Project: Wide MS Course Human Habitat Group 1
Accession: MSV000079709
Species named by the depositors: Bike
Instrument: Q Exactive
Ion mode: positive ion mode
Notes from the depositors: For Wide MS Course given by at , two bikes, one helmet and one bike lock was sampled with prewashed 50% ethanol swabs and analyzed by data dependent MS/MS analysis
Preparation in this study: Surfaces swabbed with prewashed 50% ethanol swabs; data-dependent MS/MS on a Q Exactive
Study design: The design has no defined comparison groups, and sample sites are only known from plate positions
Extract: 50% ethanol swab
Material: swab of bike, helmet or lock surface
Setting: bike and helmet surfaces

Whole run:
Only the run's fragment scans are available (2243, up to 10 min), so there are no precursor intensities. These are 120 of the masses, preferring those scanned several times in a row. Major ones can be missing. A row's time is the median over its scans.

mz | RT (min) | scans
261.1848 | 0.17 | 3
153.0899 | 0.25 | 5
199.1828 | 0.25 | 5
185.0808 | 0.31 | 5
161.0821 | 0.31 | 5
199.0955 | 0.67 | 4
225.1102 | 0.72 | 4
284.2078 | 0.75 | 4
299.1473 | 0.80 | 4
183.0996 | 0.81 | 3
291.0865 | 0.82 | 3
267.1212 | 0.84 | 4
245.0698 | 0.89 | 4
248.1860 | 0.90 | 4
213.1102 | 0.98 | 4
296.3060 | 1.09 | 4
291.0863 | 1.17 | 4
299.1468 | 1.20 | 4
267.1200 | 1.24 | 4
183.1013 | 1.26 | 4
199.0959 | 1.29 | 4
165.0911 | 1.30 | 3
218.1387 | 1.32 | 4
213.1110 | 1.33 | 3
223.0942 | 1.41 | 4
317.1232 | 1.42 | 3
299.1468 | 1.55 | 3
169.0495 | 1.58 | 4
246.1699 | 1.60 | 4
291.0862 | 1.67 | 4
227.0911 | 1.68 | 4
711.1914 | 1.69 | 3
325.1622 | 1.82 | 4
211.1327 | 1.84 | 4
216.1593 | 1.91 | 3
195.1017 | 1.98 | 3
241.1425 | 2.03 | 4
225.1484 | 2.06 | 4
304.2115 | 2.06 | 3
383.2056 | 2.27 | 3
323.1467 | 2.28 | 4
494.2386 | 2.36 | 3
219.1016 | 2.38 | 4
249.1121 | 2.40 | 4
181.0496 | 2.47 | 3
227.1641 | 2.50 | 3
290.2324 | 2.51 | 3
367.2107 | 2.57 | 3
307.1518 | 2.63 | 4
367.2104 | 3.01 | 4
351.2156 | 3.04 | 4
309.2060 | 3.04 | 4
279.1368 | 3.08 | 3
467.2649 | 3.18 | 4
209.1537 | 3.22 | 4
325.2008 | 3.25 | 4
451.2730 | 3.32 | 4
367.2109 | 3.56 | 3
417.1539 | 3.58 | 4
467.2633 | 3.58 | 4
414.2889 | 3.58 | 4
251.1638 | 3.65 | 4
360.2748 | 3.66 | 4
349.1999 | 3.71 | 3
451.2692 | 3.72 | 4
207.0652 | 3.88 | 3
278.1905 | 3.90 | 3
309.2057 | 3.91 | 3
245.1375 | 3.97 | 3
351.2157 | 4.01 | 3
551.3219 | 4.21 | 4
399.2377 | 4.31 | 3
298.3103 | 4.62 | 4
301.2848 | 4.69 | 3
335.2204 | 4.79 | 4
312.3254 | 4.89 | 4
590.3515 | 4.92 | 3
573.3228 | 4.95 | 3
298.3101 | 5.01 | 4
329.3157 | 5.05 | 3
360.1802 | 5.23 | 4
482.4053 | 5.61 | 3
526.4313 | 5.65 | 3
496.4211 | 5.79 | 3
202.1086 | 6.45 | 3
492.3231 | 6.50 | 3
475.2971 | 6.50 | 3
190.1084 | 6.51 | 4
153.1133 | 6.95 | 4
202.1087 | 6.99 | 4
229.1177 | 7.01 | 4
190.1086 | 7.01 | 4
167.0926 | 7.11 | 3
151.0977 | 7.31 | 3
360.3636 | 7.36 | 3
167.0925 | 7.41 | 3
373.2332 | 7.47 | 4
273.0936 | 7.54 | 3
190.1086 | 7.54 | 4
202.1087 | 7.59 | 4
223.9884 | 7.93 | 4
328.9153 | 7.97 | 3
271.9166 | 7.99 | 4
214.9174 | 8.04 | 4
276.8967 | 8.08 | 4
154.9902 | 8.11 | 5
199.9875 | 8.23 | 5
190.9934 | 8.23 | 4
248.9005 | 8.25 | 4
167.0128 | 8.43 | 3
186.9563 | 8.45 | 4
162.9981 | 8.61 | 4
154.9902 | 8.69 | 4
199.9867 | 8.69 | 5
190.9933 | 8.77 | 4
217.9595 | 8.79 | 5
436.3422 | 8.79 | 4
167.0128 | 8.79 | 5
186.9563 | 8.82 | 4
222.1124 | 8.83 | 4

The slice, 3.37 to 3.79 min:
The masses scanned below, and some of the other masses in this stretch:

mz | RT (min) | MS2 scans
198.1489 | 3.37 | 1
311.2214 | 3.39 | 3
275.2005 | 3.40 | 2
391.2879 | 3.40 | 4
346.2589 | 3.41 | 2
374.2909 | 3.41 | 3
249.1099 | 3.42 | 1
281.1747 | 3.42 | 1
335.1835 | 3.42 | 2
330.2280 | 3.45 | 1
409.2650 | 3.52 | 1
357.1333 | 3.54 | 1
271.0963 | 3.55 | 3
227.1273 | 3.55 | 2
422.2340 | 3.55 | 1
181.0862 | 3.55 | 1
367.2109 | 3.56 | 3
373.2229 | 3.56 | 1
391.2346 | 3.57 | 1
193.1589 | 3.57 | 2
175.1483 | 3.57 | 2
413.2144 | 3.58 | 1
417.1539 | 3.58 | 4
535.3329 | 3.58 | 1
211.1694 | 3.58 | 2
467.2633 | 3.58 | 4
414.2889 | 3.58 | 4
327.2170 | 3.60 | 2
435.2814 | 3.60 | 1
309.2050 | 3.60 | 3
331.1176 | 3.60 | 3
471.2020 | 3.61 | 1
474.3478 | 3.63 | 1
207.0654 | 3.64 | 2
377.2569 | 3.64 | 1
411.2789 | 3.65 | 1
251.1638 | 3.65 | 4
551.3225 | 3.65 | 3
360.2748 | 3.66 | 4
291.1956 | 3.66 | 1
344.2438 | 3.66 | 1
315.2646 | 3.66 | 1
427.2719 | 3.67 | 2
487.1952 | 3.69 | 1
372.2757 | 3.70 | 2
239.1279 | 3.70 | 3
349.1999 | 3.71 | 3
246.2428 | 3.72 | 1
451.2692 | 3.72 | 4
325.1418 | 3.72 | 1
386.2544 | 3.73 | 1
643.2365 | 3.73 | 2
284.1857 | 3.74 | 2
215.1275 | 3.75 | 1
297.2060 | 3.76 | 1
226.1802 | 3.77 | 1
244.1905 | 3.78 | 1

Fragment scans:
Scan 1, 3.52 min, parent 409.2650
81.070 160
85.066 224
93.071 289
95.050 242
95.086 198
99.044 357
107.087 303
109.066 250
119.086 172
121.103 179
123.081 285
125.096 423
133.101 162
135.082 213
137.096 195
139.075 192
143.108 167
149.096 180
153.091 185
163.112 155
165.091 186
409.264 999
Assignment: Small ions: 163.112 C11H15O+, 137.096 C9H13O+, 133.101 C10H13+, 119.086 C9H11+, 99.044 C5H7O2+, 95.086 C7H11+, 95.050 C6H7O+, 81.070 C6H9+.

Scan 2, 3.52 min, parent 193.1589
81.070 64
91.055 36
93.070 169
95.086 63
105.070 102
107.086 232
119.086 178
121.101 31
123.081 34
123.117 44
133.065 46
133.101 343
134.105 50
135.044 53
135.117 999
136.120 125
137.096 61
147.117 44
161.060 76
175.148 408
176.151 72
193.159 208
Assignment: Ion C13H21O+, likely [M+H]+ of C13H20O; structure open.
Peak formulas, by exact mass:
81.070: C6H9+ (loss of C7H12O)
93.070: C7H9+ (loss of C6H12O)
95.086: C7H11+ (loss of C6H10O)
105.070: C8H9+ (loss of C5H12O)
107.086: C8H11+ (loss of C5H10O)
119.086: C9H11+ (loss of C4H10O)
123.117: C9H15+ (loss of C4H6O)
133.101: C10H13+ (loss of C3H8O)
135.117: C10H15+ (loss of C3H6O)
137.096: C9H13O+ (loss of C4H8)
147.117: C11H15+ (loss of C2H6O)
175.148: C13H19+ (loss of H2O)
193.159: C13H21O+ precursor
Ranked candidates for C13H20O [M+H]+:
Ionone, CC(=O)C=CC1C(C)=CCCC1(C)C, p=5%
1-(3-methyl-6-prop-1-en-2-ylcyclohex-2-en-1-yl)propan-2-one, C=C(C)C1CCC(C)=CC1CC(C)=O, p=5%
pseudoionone, CC(=O)C=CC=C(C)CCC=C(C)C, p=4%
none of these, p=86%

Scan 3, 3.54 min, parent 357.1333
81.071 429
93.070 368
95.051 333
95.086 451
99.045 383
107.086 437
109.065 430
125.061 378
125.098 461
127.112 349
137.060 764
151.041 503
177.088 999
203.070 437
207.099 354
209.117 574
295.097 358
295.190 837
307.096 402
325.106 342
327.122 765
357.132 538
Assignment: Mass differences fit CH2O to 327.122. Small ions: 127.112 C8H15O+, 109.065 C7H9O+, 107.086 C8H11+, 99.045 C5H7O2+, 95.086 C7H11+, 93.070 C7H9+.

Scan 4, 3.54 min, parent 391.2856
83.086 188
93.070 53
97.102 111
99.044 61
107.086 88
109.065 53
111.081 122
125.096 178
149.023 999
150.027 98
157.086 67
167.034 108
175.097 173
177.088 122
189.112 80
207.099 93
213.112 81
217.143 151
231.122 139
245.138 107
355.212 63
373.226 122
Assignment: Best ion formula, uncertain: C24H39O4+. Likely class: Benzene and substituted derivatives.
Peak formulas, by exact mass:
83.086: C6H11+
93.070: C7H9+
97.102: C7H13+
99.044: C5H7O2+
107.086: C8H11+
109.065: C7H9O+
111.081: C7H11O+
149.023: C8H5O3+
157.086: C8H13O3+
167.034: C8H7O4+
175.097: C8H15O4+
189.112: C9H17O4+
213.112: C11H17O4+ (loss of C13H22)
217.143: C11H21O4+ (loss of C13H18)

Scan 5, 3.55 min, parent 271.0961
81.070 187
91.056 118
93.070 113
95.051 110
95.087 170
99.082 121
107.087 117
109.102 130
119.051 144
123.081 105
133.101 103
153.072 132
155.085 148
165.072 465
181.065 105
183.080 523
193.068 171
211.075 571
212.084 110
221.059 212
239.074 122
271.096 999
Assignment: Ion C16H15O4+, likely [M+H]+ of C16H14O4; structure open.

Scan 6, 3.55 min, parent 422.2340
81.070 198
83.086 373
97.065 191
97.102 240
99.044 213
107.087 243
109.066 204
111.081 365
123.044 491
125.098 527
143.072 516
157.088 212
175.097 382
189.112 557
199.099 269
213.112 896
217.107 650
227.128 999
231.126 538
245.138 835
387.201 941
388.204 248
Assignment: Small ions: 111.081 C7H11O+, 99.044 C5H7O2+, 97.102 C7H13+, 97.065 C6H9O+, 83.086 C6H11+, 81.070 C6H9+.

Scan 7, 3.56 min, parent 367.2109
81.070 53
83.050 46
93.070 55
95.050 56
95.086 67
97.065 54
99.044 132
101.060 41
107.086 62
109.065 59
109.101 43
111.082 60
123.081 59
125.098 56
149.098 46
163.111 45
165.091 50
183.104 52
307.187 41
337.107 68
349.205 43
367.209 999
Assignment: Small ions: 109.101 C8H13+, 109.065 C7H9O+, 107.086 C8H11+, 101.060 C5H9O2+, 99.044 C5H7O2+, 97.065 C6H9O+, 95.086 C7H11+, 95.050 C6H7O+, 93.070 C7H9+, 83.050 C5H7O+, 81.070 C6H9+.

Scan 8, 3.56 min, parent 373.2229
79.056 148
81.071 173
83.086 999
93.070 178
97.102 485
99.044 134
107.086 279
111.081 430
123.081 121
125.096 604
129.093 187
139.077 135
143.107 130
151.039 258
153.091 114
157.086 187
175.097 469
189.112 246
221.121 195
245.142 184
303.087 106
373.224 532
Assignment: Best ion formula, uncertain: C19H33O7+. This scan alone may not settle the call.
Peak formulas, by exact mass:
81.071: C6H9+
83.086: C6H11+
93.070: C7H9+
97.102: C7H13+
99.044: C5H7O2+
107.086: C8H11+
111.081: C7H11O+
143.107: C8H15O2+
151.039: C8H7O3+
153.091: C9H13O2+
157.086: C8H13O3+
175.097: C8H15O4+ (loss of C11H18O3)
189.112: C9H17O4+ (loss of C10H16O3)
373.224: C19H33O7+ precursor

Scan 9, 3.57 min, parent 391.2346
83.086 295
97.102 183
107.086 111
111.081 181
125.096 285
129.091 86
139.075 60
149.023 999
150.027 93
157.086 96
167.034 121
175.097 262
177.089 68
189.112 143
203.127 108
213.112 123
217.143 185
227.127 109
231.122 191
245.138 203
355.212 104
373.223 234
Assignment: Best ion formula, uncertain: C19H35O8+.
Peak formulas, by exact mass:
83.086: C6H11+
97.102: C7H13+
107.086: C8H11+
111.081: C7H11O+
129.091: C7H13O2+
139.075: C8H11O2+
149.023: C8H5O3+
157.086: C8H13O3+
167.034: C8H7O4+
175.097: C8H15O4+
189.112: C9H17O4+
203.127: C10H19O4+ (loss of C9H16O4)
213.112: C11H17O4+ (loss of C8H18O4)
217.143: C11H21O4+ (loss of C8H14O4)
227.127: C12H19O4+ (loss of C7H16O4)
231.122: C11H19O5+ (loss of C8H16O3)
245.138: C12H21O5+ (loss of C7H14O3)
355.212: C19H31O6+ (loss of 2 H2O)
373.223: C19H33O7+ (loss of H2O)

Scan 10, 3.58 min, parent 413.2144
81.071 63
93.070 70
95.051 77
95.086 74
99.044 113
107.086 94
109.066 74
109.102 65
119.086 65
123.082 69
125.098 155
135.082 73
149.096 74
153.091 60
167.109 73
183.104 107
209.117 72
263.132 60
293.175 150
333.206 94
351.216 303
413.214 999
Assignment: Best ion formula, uncertain: C19H34NaO8+. This ion alone may not settle the call.

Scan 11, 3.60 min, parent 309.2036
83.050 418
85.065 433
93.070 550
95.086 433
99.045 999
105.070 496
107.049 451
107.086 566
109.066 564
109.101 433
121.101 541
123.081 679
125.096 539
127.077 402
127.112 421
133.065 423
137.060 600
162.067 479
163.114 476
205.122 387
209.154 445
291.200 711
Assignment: Small ions: 127.112 C8H15O+, 109.101 C8H13+, 107.086 C8H11+, 107.049 C7H7O+, 105.070 C8H9+, 99.045 C5H7O2+, 95.086 C7H11+, 93.070 C7H9+, 85.065 C5H9O+, 83.050 C5H7O+.

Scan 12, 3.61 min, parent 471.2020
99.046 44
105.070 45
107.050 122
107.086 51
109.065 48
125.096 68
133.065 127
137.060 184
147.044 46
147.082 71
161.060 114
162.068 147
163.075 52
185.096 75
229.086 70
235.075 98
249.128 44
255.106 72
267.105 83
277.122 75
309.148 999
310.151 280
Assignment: Best ion formula, uncertain: C26H31O8+.
Peak formulas, by exact mass:
105.070: C8H9+
107.050: C7H7O+
107.086: C8H11+
109.065: C7H9O+
133.065: C9H9O+
137.060: C8H9O2+
147.044: C9H7O2+
161.060: C10H9O2+
162.068: C10H10O2+•
163.075: C10H11O2+
185.096: C13H13O+
229.086: C14H13O3+
235.075: C16H11O2+
249.128: C18H17O+
277.122: C19H17O2+ (loss of C7H14O6)
309.148: C20H21O3+ (loss of C6H10O5)

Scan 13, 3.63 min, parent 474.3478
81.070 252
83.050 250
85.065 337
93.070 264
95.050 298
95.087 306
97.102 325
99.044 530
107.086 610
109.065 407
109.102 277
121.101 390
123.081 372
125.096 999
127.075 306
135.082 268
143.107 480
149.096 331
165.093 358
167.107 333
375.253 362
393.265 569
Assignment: Small ions: 149.096 C10H13O+, 127.075 C7H11O2+, 109.102 C8H13+, 109.065 C7H9O+, 107.086 C8H11+, 99.044 C5H7O2+, 97.102 C7H13+, 95.050 C6H7O+, 93.070 C7H9+, 85.065 C5H9O+, 83.050 C5H7O+, 81.070 C6H9+.

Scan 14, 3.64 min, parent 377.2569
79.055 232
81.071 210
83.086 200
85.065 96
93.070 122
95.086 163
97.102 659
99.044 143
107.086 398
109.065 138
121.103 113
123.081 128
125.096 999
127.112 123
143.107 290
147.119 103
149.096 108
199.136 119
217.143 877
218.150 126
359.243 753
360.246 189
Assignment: Small ions: 149.096 C10H13O+, 143.107 C8H15O2+, 127.112 C8H15O+, 109.065 C7H9O+, 107.086 C8H11+, 99.044 C5H7O2+, 97.102 C7H13+, 95.086 C7H11+, 93.070 C7H9+, 85.065 C5H9O+, 83.086 C6H11+, 81.071 C6H9+, 79.055 C6H7+.

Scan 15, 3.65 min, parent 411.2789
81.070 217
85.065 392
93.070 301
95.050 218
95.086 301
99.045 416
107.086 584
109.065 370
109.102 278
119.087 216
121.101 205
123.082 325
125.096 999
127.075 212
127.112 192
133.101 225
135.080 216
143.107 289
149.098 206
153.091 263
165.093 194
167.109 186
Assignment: Small ions: 143.107 C8H15O2+, 133.101 C10H13+, 127.112 C8H15O+, 127.075 C7H11O2+, 109.102 C8H13+, 109.065 C7H9O+, 107.086 C8H11+, 99.045 C5H7O2+, 95.086 C7H11+, 95.050 C6H7O+, 93.070 C7H9+, 85.065 C5H9O+, 81.070 C6H9+.

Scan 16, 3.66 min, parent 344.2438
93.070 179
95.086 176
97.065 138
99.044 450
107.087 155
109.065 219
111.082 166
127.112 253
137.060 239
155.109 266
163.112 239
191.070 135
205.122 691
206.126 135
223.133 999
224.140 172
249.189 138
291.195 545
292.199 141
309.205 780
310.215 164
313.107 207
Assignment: Ion C18H34NO5+, likely [M+NH4]+ of C18H30O5; structure open.
Peak formulas, by exact mass:
93.070: C7H9+
95.086: C7H11+
97.065: C6H9O+
99.044: C5H7O2+
109.065: C7H9O+
127.112: C8H15O+
137.060: C8H9O2+
163.112: C11H15O+
224.140: C13H20O3+•
291.195: C18H27O3+ (loss of 2 H2O + NH3)
309.205: C18H29O4+ (loss of H2O + NH3)
310.215: C18H30O4+•

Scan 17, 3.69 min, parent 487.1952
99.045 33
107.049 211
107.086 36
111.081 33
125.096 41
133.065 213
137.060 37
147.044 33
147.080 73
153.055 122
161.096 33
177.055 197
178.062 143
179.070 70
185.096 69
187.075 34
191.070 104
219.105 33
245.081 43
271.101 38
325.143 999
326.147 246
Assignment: Tentative formulas, best first: C26H31O9+ 0.79. Under C26H31O9+: fragment formulas: 325.143 C20H21O4+, 245.081 C14H13O4+, 191.070 C11H11O3+, 185.096 C13H13O+, 179.070 C10H11O3+, 177.055 C10H9O3+, 153.055 C8H9O3+, 147.080 C10H11O+, 133.065 C9H9O+, 107.049 C7H7O+. Mass differences fit C6H10O5 to 325.143.

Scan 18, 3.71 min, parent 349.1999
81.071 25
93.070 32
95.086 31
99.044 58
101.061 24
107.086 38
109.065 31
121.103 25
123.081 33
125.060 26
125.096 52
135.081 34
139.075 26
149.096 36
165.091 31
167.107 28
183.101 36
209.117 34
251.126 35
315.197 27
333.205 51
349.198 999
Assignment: Comes out with scan 16, and together they fit one molecule, C18H30O5, as [M+NH4]+ there and [M+Na]+ here. Going by this scan only: Tentative formulas, best first: C20H29O5+ 0.48. Small ions: 125.060 C7H9O2+, 109.065 C7H9O+, 107.086 C8H11+, 99.044 C5H7O2+, 95.086 C7H11+, 93.070 C7H9+, 81.071 C6H9+.

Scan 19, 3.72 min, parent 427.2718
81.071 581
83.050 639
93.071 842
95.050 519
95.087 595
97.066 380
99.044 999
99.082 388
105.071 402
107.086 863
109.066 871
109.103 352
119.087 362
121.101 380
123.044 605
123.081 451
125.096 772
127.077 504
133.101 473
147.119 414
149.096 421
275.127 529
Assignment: Small ions: 133.101 C10H13+, 123.044 C7H7O2+, 107.086 C8H11+, 99.044 C5H7O2+, 97.066 C6H9O+, 95.050 C6H7O+, 83.050 C5H7O+, 81.071 C6H9+.

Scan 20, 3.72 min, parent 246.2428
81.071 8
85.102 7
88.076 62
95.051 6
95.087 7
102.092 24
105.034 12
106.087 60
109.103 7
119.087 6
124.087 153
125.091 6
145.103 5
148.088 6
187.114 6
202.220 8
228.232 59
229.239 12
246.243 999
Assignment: The ion is C14H32NO2+.
Peak formulas, by exact mass:
228.232: C14H30NO+ (loss of H2O)
246.243: C14H32NO2+ precursor

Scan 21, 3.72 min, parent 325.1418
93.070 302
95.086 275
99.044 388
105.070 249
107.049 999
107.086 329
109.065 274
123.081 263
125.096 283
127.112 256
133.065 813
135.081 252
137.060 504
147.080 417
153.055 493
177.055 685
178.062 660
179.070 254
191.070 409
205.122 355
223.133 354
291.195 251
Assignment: Tentative formulas, best first: C20H21O4+ 0.32; C13H26O7P+ 0.21. Small ions: 127.112 C8H15O+, 109.065 C7H9O+, 107.086 C8H11+, 107.049 C7H7O+, 105.070 C8H9+, 99.044 C5H7O2+, 95.086 C7H11+, 93.070 C7H9+.

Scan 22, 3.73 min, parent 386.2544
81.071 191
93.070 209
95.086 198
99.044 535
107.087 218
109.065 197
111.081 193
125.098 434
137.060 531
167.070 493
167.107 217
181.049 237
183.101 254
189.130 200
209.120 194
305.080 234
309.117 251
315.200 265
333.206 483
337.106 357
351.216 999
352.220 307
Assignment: Tentative formulas, best first: C20H36NO6+ 0.25. Small ions: 111.081 C7H11O+, 109.065 C7H9O+, 99.044 C5H7O2+, 95.086 C7H11+, 93.070 C7H9+, 81.071 C6H9+.

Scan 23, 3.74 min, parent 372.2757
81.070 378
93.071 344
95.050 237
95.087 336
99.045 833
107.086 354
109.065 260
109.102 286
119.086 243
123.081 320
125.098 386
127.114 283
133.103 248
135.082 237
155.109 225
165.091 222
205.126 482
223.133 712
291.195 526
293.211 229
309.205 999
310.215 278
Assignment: Tentative formulas, best first: C20H38NO5+ 0.10. Small ions: 119.086 C9H11+, 109.102 C8H13+, 109.065 C7H9O+, 107.086 C8H11+, 99.045 C5H7O2+, 95.050 C6H7O+, 81.070 C6H9+.

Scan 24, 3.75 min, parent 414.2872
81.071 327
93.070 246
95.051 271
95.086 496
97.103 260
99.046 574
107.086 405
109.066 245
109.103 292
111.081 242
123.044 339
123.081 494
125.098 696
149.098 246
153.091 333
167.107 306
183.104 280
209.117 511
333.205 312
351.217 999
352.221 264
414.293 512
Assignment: Small ions: 123.044 C7H7O2+, 111.081 C7H11O+, 107.086 C8H11+, 95.086 C7H11+, 93.070 C7H9+, 81.071 C6H9+.

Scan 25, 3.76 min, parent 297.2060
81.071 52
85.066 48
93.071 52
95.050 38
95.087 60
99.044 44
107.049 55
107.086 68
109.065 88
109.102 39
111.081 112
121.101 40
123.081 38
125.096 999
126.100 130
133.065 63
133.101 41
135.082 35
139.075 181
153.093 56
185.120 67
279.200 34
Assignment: Best ion formula, uncertain: C17H29O4+.
Peak formulas, by exact mass:
81.071: C6H9+
99.044: C5H7O2+ (loss of C12H22O2)
107.049: C7H7O+ (loss of C10H22O3)
107.086: C8H11+ (loss of C9H18O4)
109.065: C7H9O+ (loss of C10H20O3)
111.081: C7H11O+ (loss of C10H18O3)
133.065: C9H9O+
133.101: C10H13+ (loss of C7H16O4)
139.075: C8H11O2+ (loss of C9H18O2)

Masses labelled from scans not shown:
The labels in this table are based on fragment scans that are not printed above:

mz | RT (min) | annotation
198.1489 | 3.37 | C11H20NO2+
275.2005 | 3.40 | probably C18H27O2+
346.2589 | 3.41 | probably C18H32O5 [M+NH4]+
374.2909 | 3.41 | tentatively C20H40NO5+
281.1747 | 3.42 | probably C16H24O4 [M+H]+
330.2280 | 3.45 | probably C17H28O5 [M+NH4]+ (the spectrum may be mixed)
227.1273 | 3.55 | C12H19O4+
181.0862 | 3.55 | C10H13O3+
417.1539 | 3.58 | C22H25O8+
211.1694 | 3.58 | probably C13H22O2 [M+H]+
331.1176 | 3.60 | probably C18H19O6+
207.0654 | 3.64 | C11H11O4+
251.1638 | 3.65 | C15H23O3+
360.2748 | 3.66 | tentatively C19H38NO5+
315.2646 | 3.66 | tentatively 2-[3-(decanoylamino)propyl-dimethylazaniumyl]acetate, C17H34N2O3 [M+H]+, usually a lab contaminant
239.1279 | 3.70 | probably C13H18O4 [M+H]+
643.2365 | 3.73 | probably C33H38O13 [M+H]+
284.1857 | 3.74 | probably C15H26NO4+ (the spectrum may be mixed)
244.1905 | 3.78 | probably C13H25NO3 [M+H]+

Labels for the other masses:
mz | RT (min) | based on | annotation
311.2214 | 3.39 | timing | probably [M+H-H2O]+ of the molecule that gives 346.2589 (C18H32O5)
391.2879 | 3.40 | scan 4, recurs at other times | tentatively C24H39O4+ (perhaps background, or a peak's tail)
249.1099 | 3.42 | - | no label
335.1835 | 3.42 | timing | probably [M+Na]+ of the molecule that gives 330.2280 (C17H28O5)
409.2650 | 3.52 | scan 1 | no label
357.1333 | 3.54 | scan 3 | no label
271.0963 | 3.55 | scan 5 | probably C16H14O4 [M+H]+
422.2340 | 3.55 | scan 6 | no label
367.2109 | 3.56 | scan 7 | no label
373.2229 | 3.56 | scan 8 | tentatively C19H33O7+
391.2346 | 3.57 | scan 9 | tentatively C19H35O8+
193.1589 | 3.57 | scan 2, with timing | probably [M+H-H2O]+ of the molecule that gives 211.1694 (C13H22O2)
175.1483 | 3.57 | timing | probably [M+H-2H2O]+ of the molecule that gives 211.1694 (C13H22O2)
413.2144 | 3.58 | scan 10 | tentatively C19H34NaO8+
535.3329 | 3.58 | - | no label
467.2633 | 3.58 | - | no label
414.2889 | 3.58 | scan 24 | no label
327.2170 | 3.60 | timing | probably [M+H]+ of the molecule that gives 344.2438 (C18H30O5)
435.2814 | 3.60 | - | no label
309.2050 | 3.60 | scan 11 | no label
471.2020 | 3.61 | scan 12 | tentatively C26H31O8+
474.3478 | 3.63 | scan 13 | no label
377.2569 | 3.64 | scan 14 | no label
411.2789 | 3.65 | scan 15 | no label
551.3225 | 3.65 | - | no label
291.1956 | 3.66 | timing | probably [M+H-2H2O]+ of the molecule that gives 344.2438 (C18H30O5)
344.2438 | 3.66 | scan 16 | probably C18H30O5 [M+NH4]+
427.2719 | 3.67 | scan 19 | no label
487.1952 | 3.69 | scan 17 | no label
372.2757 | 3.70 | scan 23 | no label
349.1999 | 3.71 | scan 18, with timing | probably [M+Na]+ of the molecule that gives 344.2438 (C18H30O5)
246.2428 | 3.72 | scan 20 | C14H32NO2+
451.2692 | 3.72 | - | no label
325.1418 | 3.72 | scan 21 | no label
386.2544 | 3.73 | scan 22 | no label
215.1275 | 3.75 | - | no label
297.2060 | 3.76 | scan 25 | tentatively C17H29O4+
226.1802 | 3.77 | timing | probably [M+H-H2O]+ of the molecule that gives 244.1905 (C13H25NO3)

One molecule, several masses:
- At 3.41 min, 2 masses probably come from one molecule, C18H32O5: 346.2589 [M+NH4]+ and 311.2214 [M+H-H2O]+.
- At 3.45 min, 2 masses probably come from one molecule, C17H28O5: 330.2280 [M+NH4]+ and 335.1835 [M+Na]+.
- At 3.58 min, 3 masses probably come from one molecule, C13H22O2: 211.1694 [M+H]+, 193.1589 [M+H-H2O]+ and 175.1483 [M+H-2H2O]+.
- At 3.66 min, 4 masses probably come from one molecule, C18H30O5: 344.2438 [M+NH4]+, 327.2170 [M+H]+, 349.1999 [M+Na]+ and 291.1956 [M+H-2H2O]+.
- At 3.78 min, 2 masses probably come from one molecule, C13H25NO3: 244.1905 [M+H]+ and 226.1802 [M+H-H2O]+.